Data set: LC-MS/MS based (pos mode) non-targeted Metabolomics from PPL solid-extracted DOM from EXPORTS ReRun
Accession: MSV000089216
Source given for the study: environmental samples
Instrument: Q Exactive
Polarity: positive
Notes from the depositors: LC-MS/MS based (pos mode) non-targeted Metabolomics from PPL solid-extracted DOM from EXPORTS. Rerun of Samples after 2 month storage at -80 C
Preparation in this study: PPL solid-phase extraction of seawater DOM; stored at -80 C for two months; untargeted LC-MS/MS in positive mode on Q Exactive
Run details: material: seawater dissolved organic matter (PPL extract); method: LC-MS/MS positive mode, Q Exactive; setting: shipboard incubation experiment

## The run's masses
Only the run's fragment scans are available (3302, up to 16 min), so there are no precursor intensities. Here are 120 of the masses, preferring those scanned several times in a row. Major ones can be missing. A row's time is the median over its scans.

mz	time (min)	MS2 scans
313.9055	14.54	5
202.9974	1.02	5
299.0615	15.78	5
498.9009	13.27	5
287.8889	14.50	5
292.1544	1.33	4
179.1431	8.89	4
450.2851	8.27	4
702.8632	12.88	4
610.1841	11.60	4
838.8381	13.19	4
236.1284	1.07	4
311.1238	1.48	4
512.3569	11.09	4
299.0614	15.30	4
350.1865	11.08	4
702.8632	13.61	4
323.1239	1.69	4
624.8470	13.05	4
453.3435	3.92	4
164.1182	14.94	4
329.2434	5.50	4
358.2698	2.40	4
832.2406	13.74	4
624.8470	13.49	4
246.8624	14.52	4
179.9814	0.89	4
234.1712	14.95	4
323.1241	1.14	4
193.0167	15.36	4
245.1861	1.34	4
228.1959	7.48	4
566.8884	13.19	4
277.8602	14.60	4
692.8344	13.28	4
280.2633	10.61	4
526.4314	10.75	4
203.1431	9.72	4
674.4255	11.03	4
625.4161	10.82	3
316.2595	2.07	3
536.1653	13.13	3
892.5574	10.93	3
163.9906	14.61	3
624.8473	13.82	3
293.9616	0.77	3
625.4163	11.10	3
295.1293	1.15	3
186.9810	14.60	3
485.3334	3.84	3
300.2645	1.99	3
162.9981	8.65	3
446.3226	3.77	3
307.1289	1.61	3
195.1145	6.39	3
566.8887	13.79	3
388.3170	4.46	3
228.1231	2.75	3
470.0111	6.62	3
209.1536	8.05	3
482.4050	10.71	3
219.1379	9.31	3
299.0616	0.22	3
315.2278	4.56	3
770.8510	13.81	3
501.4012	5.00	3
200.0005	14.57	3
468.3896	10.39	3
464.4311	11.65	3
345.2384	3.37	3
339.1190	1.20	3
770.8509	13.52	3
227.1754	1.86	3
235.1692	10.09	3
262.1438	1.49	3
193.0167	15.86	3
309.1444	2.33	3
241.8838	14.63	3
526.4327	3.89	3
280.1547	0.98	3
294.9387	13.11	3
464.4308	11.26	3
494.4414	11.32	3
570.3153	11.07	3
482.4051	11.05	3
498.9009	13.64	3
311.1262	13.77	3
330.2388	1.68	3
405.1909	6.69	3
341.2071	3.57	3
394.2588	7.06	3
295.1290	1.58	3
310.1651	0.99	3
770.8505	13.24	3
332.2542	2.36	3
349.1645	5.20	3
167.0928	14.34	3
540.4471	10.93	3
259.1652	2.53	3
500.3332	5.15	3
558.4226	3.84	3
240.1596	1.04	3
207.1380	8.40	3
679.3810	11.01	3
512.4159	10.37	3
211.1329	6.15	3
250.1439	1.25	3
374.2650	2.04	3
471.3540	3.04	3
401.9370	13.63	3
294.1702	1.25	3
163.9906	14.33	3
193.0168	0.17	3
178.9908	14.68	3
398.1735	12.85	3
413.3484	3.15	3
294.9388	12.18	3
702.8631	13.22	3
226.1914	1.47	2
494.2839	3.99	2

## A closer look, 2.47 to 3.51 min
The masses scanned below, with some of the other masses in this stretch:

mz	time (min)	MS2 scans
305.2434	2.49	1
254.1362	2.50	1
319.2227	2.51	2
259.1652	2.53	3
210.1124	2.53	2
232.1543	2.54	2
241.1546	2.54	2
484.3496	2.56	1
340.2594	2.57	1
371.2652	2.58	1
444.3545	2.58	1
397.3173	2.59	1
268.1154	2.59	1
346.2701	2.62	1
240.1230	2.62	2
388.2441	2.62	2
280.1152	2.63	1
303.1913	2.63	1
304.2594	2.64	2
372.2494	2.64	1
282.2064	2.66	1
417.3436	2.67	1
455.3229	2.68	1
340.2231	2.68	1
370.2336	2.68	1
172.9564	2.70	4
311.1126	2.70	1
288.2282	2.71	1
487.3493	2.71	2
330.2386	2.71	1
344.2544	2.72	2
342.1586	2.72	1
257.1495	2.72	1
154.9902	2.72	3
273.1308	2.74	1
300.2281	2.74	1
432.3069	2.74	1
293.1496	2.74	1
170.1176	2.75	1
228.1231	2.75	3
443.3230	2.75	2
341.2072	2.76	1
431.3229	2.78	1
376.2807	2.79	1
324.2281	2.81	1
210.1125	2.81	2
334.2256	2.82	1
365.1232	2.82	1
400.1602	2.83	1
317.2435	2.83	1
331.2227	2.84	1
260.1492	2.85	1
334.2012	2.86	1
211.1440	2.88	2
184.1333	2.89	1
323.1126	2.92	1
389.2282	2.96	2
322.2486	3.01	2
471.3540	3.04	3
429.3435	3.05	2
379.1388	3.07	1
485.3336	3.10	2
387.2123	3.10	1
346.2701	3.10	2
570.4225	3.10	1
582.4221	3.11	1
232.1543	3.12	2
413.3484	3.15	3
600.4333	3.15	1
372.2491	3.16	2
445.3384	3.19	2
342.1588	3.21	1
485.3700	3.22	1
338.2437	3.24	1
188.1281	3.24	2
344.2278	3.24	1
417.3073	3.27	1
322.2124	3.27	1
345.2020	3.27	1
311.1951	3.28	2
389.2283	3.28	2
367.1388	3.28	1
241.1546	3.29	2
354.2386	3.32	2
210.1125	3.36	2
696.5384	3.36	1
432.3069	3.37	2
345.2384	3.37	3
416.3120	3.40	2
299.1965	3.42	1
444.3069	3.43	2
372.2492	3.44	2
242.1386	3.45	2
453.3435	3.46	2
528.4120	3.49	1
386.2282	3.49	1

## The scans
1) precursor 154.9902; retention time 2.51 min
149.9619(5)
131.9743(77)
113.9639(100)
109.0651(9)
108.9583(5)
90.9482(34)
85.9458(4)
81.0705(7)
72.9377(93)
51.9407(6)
Likely inorganic or metal-containing ion. (p = 0.80)

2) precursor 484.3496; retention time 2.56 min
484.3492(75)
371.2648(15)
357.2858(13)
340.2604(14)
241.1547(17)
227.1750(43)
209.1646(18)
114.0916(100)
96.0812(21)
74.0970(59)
Ion formula probably C24H46N5O5+. (p = 0.67).
Annotated peaks: 484.3492 C24H46N5O5+ (precursor) | 340.2604 C18H34N3O3+ | 241.1547 C12H21N2O3+ | 209.1646 C12H21N2O+ | 114.0916 C6H12NO+ | 96.0812 C6H10N+ | 74.0970 C4H12N+

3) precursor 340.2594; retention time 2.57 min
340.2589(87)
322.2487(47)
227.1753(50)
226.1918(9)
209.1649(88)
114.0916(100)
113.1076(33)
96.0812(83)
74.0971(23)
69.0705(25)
[M+H]+ of C18H33N3O3, probably O=C1CCCCCNC(=O)CCCCCNC(=O)CCCCCN1. (p = 0.74). Likely class: Lactams.
Candidates for C18H33N3O3 [M+H]+, with the chance of each: 74% O=C1CCCCCNC(=O)CCCCCNC(=O)CCCCCN1 | 26% something else
Annotated peaks: 340.2589 C18H34N3O3+ (precursor) | 227.1753 C12H23N2O2+ | 226.1918 C12H24N3O+ | 209.1649 C12H21N2O+ | 114.0916 C6H12NO+ | 113.1076 C6H13N2+ | 96.0812 C6H10N+ | 74.0971 C4H12N+ | 69.0705 C5H9+

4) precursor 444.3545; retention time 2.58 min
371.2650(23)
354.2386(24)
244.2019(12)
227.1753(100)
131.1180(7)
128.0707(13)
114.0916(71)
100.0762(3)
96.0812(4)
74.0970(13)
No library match. Formula: undetermined. By mass alone: 131.1180 C6H15N2O+, 128.0707 C6H10NO2+, 114.0916 C6H12NO+, 74.0970 C4H12N+.

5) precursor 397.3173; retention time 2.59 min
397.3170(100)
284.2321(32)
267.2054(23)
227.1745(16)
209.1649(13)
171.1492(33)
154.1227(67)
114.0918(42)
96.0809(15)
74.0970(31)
Likely formula C21H40N4O3 ([M+H]+, ion C21H41N4O3+). (p = 0.89).
Annotated peaks: 397.3170 C21H41N4O3+ (precursor) | 209.1649 C12H21N2O+ | 171.1492 C9H19N2O+ | 154.1227 C9H16NO+ | 114.0918 C6H12NO+ | 96.0809 C6H10N+ | 74.0970 C4H12N+

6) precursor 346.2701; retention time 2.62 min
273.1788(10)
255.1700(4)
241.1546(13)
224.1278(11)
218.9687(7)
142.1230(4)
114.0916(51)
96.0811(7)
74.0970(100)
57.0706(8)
Ion formula probably C17H36N3O4+. This ion alone may not settle the call. (p = 0.73).
Annotated peaks: 142.1230 C8H16NO+ | 114.0916 C6H12NO+ | 96.0811 C6H10N+ | 74.0970 C4H12N+ | 57.0706 C4H9+

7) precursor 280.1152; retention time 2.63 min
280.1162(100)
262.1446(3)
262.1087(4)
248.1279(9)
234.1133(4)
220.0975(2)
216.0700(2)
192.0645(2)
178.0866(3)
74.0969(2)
The ion is C12H19NNaO5+. This ion alone may not settle the call.

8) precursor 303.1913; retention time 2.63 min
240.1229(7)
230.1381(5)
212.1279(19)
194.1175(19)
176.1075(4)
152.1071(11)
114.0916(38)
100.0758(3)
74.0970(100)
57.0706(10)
Ion formula probably C14H27N2O5+. This scan alone may not settle the call. (p = 0.68).
Annotated peaks: 240.1229 C12H18NO4+ | 212.1279 C11H18NO3+ loss of C3H9NO2 | 194.1175 C11H16NO2+ | 152.1071 C9H14NO+ | 114.0916 C6H12NO+ | 74.0970 C4H12N+ | 57.0706 C4H9+

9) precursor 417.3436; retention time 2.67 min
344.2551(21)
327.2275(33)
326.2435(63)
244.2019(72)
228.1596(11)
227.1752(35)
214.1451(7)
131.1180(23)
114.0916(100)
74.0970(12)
Ion formula probably C21H45N4O4+. This ion alone may not settle the call. (p = 0.87).
Annotated peaks: 344.2551 C17H34N3O4+ loss of C4H11N | 244.2019 C12H26N3O2+ | 228.1596 C12H22NO3+ | 227.1752 C12H23N2O2+ | 214.1451 C11H20NO3+ | 131.1180 C6H15N2O+ | 114.0916 C6H12NO+ | 74.0970 C4H12N+

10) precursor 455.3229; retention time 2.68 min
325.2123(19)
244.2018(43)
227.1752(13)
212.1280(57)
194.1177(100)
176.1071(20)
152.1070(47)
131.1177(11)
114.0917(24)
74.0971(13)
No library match. Formula: undetermined. By mass alone: 152.1070 C9H14NO+, 114.0917 C6H12NO+, 74.0971 C4H12N+.

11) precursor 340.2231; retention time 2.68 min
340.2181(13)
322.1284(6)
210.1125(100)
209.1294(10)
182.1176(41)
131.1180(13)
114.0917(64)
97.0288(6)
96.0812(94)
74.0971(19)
Tentatively 6-[6-[[(Z)-4-oxopent-2-enoyl]amino]hexanoylamino]hexanamide, CC(=O)C=CC(=O)NCCCCCC(=O)NCCCCCC(N)=O or a related isomer (C17H29N3O4, [M+H]+). (p = 0.52).
Candidates for C17H29N3O4 [M+H]+, with the chance of each: 41% 6-[6-[[(Z)-4-oxopent-2-enoyl]amino]hexanoylamino]hexanamide, CC(=O)C=CC(=O)NCCCCCC(=O)NCCCCCC(N)=O | 59% something else
Annotated peaks: 210.1125 C11H16NO3+ | 209.1294 C11H17N2O2+ | 182.1176 C10H16NO2+ | 131.1180 C6H15N2O+ | 114.0917 C6H12NO+ | 97.0288 C5H5O2+ | 96.0812 C6H10N+ | 74.0971 C4H12N+

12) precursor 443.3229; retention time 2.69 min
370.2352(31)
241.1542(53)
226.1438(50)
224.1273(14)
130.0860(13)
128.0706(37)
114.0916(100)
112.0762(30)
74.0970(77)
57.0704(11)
Likely formula C22H42N4O5 ([M+H]+, ion C22H43N4O5+). This scan alone may not settle the call. (p = 0.85).
Candidates for C22H42N4O5 [M+H]+, with the chance of each: 12% NCCCCCCNC(=O)CCCCC(=O)NCCCCCCNC(=O)CCC(=O)O (in silico) | 88% something else
Annotated peaks: 370.2352 C18H32N3O5+ loss of C4H11N | 226.1438 C12H20NO3+ | 224.1273 C10H16N4O2+• | 130.0860 C6H12NO2+ | 128.0706 C6H10NO2+ | 114.0916 C6H12NO+ | 112.0762 C6H10NO+ | 74.0970 C4H12N+ | 57.0704 C4H9+

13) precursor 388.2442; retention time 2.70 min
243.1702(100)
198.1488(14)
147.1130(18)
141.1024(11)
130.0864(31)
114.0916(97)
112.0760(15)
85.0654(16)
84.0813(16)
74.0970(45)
Likely formula C18H33N3O6 ([M+H]+, ion C18H34N3O6+). (p = 0.87).
Annotated peaks: 243.1702 C12H23N2O3+ | 198.1488 C11H20NO2+ | 147.1130 C6H15N2O2+ | 141.1024 C7H13N2O+ | 130.0864 C6H12NO2+ | 114.0916 C6H12NO+ | 112.0760 C6H10NO+ | 85.0654 C5H9O+ | 84.0813 C5H10N+ | 74.0970 C4H12N+

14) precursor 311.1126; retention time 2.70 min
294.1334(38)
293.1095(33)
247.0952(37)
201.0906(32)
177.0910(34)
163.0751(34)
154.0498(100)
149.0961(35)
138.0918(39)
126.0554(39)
Likely formula C15H18O7 ([M+H]+, ion C15H19O7+). (p = 0.81).
Annotated peaks: 201.0906 C13H13O2+ | 177.0910 C11H13O2+ | 163.0751 C10H11O2+ | 149.0961 C10H13O+

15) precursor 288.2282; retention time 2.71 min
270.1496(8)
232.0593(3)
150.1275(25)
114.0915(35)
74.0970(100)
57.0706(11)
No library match. Candidate ion formulas, none certain: C14H30N3O3+ 0.31. By mass alone: 114.0915 C6H12NO+, 74.0970 C4H12N+.

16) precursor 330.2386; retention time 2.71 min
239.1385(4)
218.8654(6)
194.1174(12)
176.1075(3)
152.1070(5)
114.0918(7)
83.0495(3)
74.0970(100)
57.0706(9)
Ion formula probably C16H32N3O4+. This scan alone may not settle the call. (p = 0.89).
Annotated peaks: 152.1070 C9H14NO+ | 114.0918 C6H12NO+ | 74.0970 C4H12N+ | 57.0706 C4H9+

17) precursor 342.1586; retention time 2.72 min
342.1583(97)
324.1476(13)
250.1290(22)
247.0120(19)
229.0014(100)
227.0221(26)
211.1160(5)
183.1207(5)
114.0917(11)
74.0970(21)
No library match. Formula: undetermined. By mass alone: 114.0917 C6H12NO+, 74.0970 C4H12N+.

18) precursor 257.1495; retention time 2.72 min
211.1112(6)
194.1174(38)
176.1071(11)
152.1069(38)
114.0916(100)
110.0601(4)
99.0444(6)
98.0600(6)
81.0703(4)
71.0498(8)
Ion formula probably C12H21N2O4+. (p = 0.84).
Annotated peaks: 194.1174 C11H16NO2+ loss of CH5NO2 | 176.1071 C11H14NO+ | 152.1069 C9H14NO+ | 114.0916 C6H12NO+ | 110.0601 C6H8NO+ | 99.0444 C5H7O2+ | 98.0600 C5H8NO+ | 81.0703 C6H9+ | 71.0498 C4H7O+

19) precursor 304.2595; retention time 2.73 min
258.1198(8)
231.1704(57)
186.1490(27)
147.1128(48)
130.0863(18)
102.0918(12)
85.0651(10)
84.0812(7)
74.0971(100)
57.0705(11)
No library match. Candidate ion formulas, none certain: C15H34N3O3+ 0.51. Top candidate: [M+H]+ of C15H33N3O3. Under C15H34N3O3+: peaks explained: 231.1704 C11H23N2O3+, 186.1490 C10H20NO2+, 147.1128 C6H15N2O2+, 130.0863 C6H12NO2+, 102.0918 C5H12NO+, 85.0651 C5H9O+, 84.0812 C5H10N+, 74.0971 C4H12N+, 57.0705 C4H9+.

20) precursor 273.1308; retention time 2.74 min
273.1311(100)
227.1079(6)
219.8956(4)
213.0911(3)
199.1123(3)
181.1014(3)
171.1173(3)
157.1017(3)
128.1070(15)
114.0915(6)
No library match. Formula: undetermined. By mass alone: 171.1173 C13H15+, 157.1017 C12H13+, 128.1070 C7H14NO+, 114.0915 C6H12NO+.

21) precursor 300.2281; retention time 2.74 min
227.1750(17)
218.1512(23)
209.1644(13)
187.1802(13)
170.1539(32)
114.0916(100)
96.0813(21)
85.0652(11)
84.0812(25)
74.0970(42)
Ion formula probably C15H30N3O3+. (p = 0.52).
Annotated peaks: 218.1512 C9H20N3O3+ loss of C6H10 | 209.1644 C12H21N2O+ loss of C3H9NO2 | 187.1802 C10H23N2O+ | 170.1539 C10H20NO+ | 114.0916 C6H12NO+ | 96.0813 C6H10N+ | 85.0652 C5H9O+ | 84.0812 C5H10N+ | 74.0970 C4H12N+

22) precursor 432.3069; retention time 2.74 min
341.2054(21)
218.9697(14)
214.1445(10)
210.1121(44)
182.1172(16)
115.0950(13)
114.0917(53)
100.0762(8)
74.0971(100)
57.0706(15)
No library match. Formula: undetermined. By mass alone: 114.0917 C6H12NO+, 100.0762 C5H10NO+, 74.0971 C4H12N+.

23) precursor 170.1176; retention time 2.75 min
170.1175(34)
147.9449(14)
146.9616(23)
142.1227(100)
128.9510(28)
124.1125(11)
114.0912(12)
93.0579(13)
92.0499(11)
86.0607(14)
Tentatively 6-oxo-6-(propylamino)hexanoic acid, CCCNC(=O)CCCCC(=O)O or a related isomer (C9H17NO3, [M+H-H2O]+). (p = 0.52).
Candidates for C9H17NO3 [M+H-H2O]+, with the chance of each: 40% 6-oxo-6-(propylamino)hexanoic acid, CCCNC(=O)CCCCC(=O)O | 60% something else
Annotated peaks: 170.1175 C9H16NO2+ (precursor) | 142.1227 C8H16NO+ loss of CO | 124.1125 C8H14N+ loss of CH2O2 | 114.0912 C6H12NO+ loss of C3H4O | 93.0579 C6H7N+• | 92.0499 C6H6N+ | 86.0607 C4H8NO+ loss of C5H8O

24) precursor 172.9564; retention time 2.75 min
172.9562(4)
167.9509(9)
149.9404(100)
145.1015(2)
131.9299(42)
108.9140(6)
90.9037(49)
Likely inorganic or metal-containing ion. (p = 0.80)

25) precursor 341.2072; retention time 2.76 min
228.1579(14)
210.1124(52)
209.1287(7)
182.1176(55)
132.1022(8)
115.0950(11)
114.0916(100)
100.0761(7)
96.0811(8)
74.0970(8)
Likely formula C17H28N2O5 ([M+H]+, ion C17H29N2O5+). (p = 0.89).
Annotated peaks: 210.1124 C11H16NO3+ | 209.1287 C11H17N2O2+ | 182.1176 C10H16NO2+ | 132.1022 C6H14NO2+ | 114.0916 C6H12NO+ | 100.0761 C5H10NO+ | 96.0811 C6H10N+ | 74.0970 C4H12N+

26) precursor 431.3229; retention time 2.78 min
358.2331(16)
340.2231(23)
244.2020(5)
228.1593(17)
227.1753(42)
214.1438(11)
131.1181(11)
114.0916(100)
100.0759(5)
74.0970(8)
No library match. Formula: undetermined. By mass alone: 131.1181 C6H15N2O+, 114.0916 C6H12NO+, 74.0970 C4H12N+.

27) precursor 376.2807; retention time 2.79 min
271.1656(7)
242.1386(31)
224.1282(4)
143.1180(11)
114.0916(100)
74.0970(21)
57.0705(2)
Ion formula probably C18H38N3O5+. This ion alone may not settle the call. (p = 0.62).
Annotated peaks: 143.1180 C7H15N2O+ | 114.0916 C6H12NO+ | 74.0970 C4H12N+

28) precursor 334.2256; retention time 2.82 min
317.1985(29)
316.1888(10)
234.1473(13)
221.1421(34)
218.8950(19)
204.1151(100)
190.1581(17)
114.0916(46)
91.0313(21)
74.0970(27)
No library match. Candidate ion formulas, none certain: C16H33ClN3O2+ 0.11. By mass alone: 114.0916 C6H12NO+, 74.0970 C4H12N+.

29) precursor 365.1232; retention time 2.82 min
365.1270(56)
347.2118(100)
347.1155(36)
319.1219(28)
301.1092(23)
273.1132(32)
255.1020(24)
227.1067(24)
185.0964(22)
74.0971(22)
Likely formula C18H20O8 ([M+H]+, ion C18H21O8+). (p = 0.83).
Annotated peaks: 365.1270 C18H21O8+ (precursor) | 273.1132 C16H17O4+ loss of C2H4O4 | 255.1020 C16H15O3+ | 227.1067 C15H15O2+ | 185.0964 C13H13O+

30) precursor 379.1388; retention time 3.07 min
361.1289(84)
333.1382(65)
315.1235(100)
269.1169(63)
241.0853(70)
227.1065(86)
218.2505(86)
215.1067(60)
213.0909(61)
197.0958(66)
Likely formula C19H22O8 ([M+H]+, ion C19H23O8+). (p = 0.80).
Annotated peaks: 361.1289 C19H21O7+ loss of H2O | 315.1235 C18H19O5+ loss of CH2O2 + H2O | 227.1065 C15H15O2+ | 215.1067 C14H15O2+ | 213.0909 C14H13O2+ | 197.0958 C14H13O+

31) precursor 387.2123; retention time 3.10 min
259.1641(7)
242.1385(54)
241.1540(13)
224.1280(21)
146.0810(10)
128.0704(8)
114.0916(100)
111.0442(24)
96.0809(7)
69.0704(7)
Ion formula probably C18H31N2O7+. (p = 0.56).
Annotated peaks: 242.1385 C12H20NO4+ | 224.1280 C12H18NO3+ | 146.0810 C6H12NO3+ | 128.0704 C6H10NO2+ | 114.0916 C6H12NO+ | 111.0442 C6H7O2+ | 96.0809 C6H10N+ | 69.0704 C5H9+

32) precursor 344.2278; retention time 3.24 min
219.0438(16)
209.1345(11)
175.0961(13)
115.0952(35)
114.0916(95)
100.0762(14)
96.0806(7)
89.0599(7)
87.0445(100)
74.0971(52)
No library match. Formula: undetermined. By mass alone: 114.0916 C6H12NO+, 100.0762 C5H10NO+, 96.0806 C6H10N+, 89.0599 C4H9O2+, 87.0445 C4H7O2+, 74.0971 C4H12N+.

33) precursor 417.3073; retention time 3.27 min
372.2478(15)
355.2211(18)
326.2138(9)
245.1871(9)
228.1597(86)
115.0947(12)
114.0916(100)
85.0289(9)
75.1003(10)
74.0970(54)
Ion formula probably C20H41N4O5+. This ion alone may not settle the call. (p = 0.76).
Annotated peaks: 245.1871 C12H25N2O3+ | 228.1597 C12H22NO3+ | 114.0916 C6H12NO+ | 85.0289 C4H5O2+ | 74.0970 C4H12N+

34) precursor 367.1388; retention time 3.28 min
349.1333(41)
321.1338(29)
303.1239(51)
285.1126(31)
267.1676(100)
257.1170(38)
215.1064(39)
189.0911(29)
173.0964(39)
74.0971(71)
Likely formula C18H22O8 ([M+H]+, ion C18H23O8+). (p = 0.92).
Annotated peaks: 321.1338 C17H21O6+ loss of CH2O2 | 303.1239 C17H19O5+ loss of CH2O2 + H2O | 285.1126 C17H17O4+ | 257.1170 C16H17O3+ | 215.1064 C14H15O2+ | 189.0911 C12H13O2+ | 173.0964 C12H13O+

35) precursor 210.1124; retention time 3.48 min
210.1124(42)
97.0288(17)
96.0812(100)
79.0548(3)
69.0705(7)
The ion is C11H16NO3+. (p = 0.99).
Annotated peaks: 210.1124 C11H16NO3+ (precursor) | 97.0288 C5H5O2+ | 96.0812 C6H10N+ | 69.0705 C5H9+

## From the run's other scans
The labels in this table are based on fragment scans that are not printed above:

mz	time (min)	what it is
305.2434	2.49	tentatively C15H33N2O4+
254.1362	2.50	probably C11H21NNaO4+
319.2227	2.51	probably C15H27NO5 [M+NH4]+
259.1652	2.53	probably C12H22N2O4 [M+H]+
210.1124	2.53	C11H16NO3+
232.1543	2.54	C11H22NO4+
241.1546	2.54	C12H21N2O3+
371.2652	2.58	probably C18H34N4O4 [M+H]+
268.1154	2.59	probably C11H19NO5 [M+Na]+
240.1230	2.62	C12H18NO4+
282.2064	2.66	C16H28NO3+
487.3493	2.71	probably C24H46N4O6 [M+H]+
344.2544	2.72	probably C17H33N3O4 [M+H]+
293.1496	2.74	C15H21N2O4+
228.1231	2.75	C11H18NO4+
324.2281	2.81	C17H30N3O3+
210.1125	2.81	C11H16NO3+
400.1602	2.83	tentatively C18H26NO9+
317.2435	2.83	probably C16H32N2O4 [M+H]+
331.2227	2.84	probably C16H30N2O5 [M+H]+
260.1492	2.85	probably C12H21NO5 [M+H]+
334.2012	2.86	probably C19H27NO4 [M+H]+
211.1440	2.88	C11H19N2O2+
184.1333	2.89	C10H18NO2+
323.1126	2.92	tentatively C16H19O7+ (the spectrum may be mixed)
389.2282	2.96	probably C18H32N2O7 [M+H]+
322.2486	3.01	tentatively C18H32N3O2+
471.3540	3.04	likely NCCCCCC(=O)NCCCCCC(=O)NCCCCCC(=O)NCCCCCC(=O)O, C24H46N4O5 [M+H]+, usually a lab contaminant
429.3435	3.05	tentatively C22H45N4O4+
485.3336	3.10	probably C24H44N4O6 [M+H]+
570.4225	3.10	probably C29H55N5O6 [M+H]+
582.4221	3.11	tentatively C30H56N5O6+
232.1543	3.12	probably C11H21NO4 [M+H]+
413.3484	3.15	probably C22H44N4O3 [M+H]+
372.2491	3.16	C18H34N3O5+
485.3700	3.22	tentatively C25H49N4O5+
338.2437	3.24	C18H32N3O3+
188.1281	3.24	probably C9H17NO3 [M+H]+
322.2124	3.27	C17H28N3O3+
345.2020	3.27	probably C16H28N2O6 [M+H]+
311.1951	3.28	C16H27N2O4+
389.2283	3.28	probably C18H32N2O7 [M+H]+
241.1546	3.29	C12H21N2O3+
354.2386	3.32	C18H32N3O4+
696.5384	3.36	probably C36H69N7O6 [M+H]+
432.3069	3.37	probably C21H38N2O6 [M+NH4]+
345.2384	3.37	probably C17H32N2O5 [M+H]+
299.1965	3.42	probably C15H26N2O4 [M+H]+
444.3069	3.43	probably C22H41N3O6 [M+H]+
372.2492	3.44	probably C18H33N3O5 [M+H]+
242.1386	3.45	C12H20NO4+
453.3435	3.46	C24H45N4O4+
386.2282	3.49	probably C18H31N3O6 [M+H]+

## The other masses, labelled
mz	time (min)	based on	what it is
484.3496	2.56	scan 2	tentatively C24H46N5O5+
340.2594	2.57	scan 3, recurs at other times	likely O=C1CCCCCNC(=O)CCCCCNC(=O)CCCCCN1, C18H33N3O3 [M+H]+, usually a lab contaminant (perhaps background, or a peak's tail)
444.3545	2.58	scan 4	unknown
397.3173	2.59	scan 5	probably C21H40N4O3 [M+H]+
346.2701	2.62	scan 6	tentatively C17H36N3O4+
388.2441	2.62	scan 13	probably C18H33N3O6 [M+H]+
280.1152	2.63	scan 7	probably C12H19NNaO5+
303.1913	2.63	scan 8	tentatively C14H27N2O5+
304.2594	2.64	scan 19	unknown
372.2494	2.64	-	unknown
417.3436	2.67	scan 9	tentatively C21H45N4O4+
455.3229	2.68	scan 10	unknown
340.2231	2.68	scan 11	tentatively 6-[6-[[(Z)-4-oxopent-2-enoyl]amino]hexanoylamino]hexanamide or an isomer, C17H29N3O4 [M+H]+
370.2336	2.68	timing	probably [M+H-H2O]+ of the molecule that gives 388.2441 (C18H33N3O6)
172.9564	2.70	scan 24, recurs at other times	probably an inorganic or metal-containing ion (perhaps background, or a peak's tail)
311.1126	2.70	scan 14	probably C15H18O7 [M+H]+
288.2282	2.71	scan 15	unknown
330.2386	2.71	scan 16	tentatively C16H32N3O4+
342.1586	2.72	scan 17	unknown
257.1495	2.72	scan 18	tentatively C12H21N2O4+
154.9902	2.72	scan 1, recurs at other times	probably an inorganic or metal-containing ion (perhaps background, or a peak's tail)
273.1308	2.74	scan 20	unknown
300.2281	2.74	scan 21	tentatively C15H30N3O3+
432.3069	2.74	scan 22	unknown
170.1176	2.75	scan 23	tentatively 6-oxo-6-(propylamino)hexanoic acid or an isomer, C9H17NO3 [M+H-H2O]+, usually a lab contaminant
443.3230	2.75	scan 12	probably C22H42N4O5 [M+H]+
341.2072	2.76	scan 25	probably C17H28N2O5 [M+H]+
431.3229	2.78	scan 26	unknown
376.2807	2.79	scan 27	tentatively C18H38N3O5+
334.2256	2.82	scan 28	unknown
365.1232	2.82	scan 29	probably C18H20O8 [M+H]+
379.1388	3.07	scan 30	probably C19H22O8 [M+H]+
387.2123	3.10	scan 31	tentatively C18H31N2O7+
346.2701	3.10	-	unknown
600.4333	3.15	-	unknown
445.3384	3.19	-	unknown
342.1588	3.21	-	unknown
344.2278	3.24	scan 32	unknown
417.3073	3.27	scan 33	tentatively C20H41N4O5+
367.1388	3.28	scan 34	probably C18H22O8 [M+H]+
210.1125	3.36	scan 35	C11H16NO3+
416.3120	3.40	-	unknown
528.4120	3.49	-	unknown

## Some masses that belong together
- At 2.62 min, 2 masses probably come from one molecule, C18H33N3O6: 388.2441 [M+H]+ and 370.2336 [M+H-H2O]+.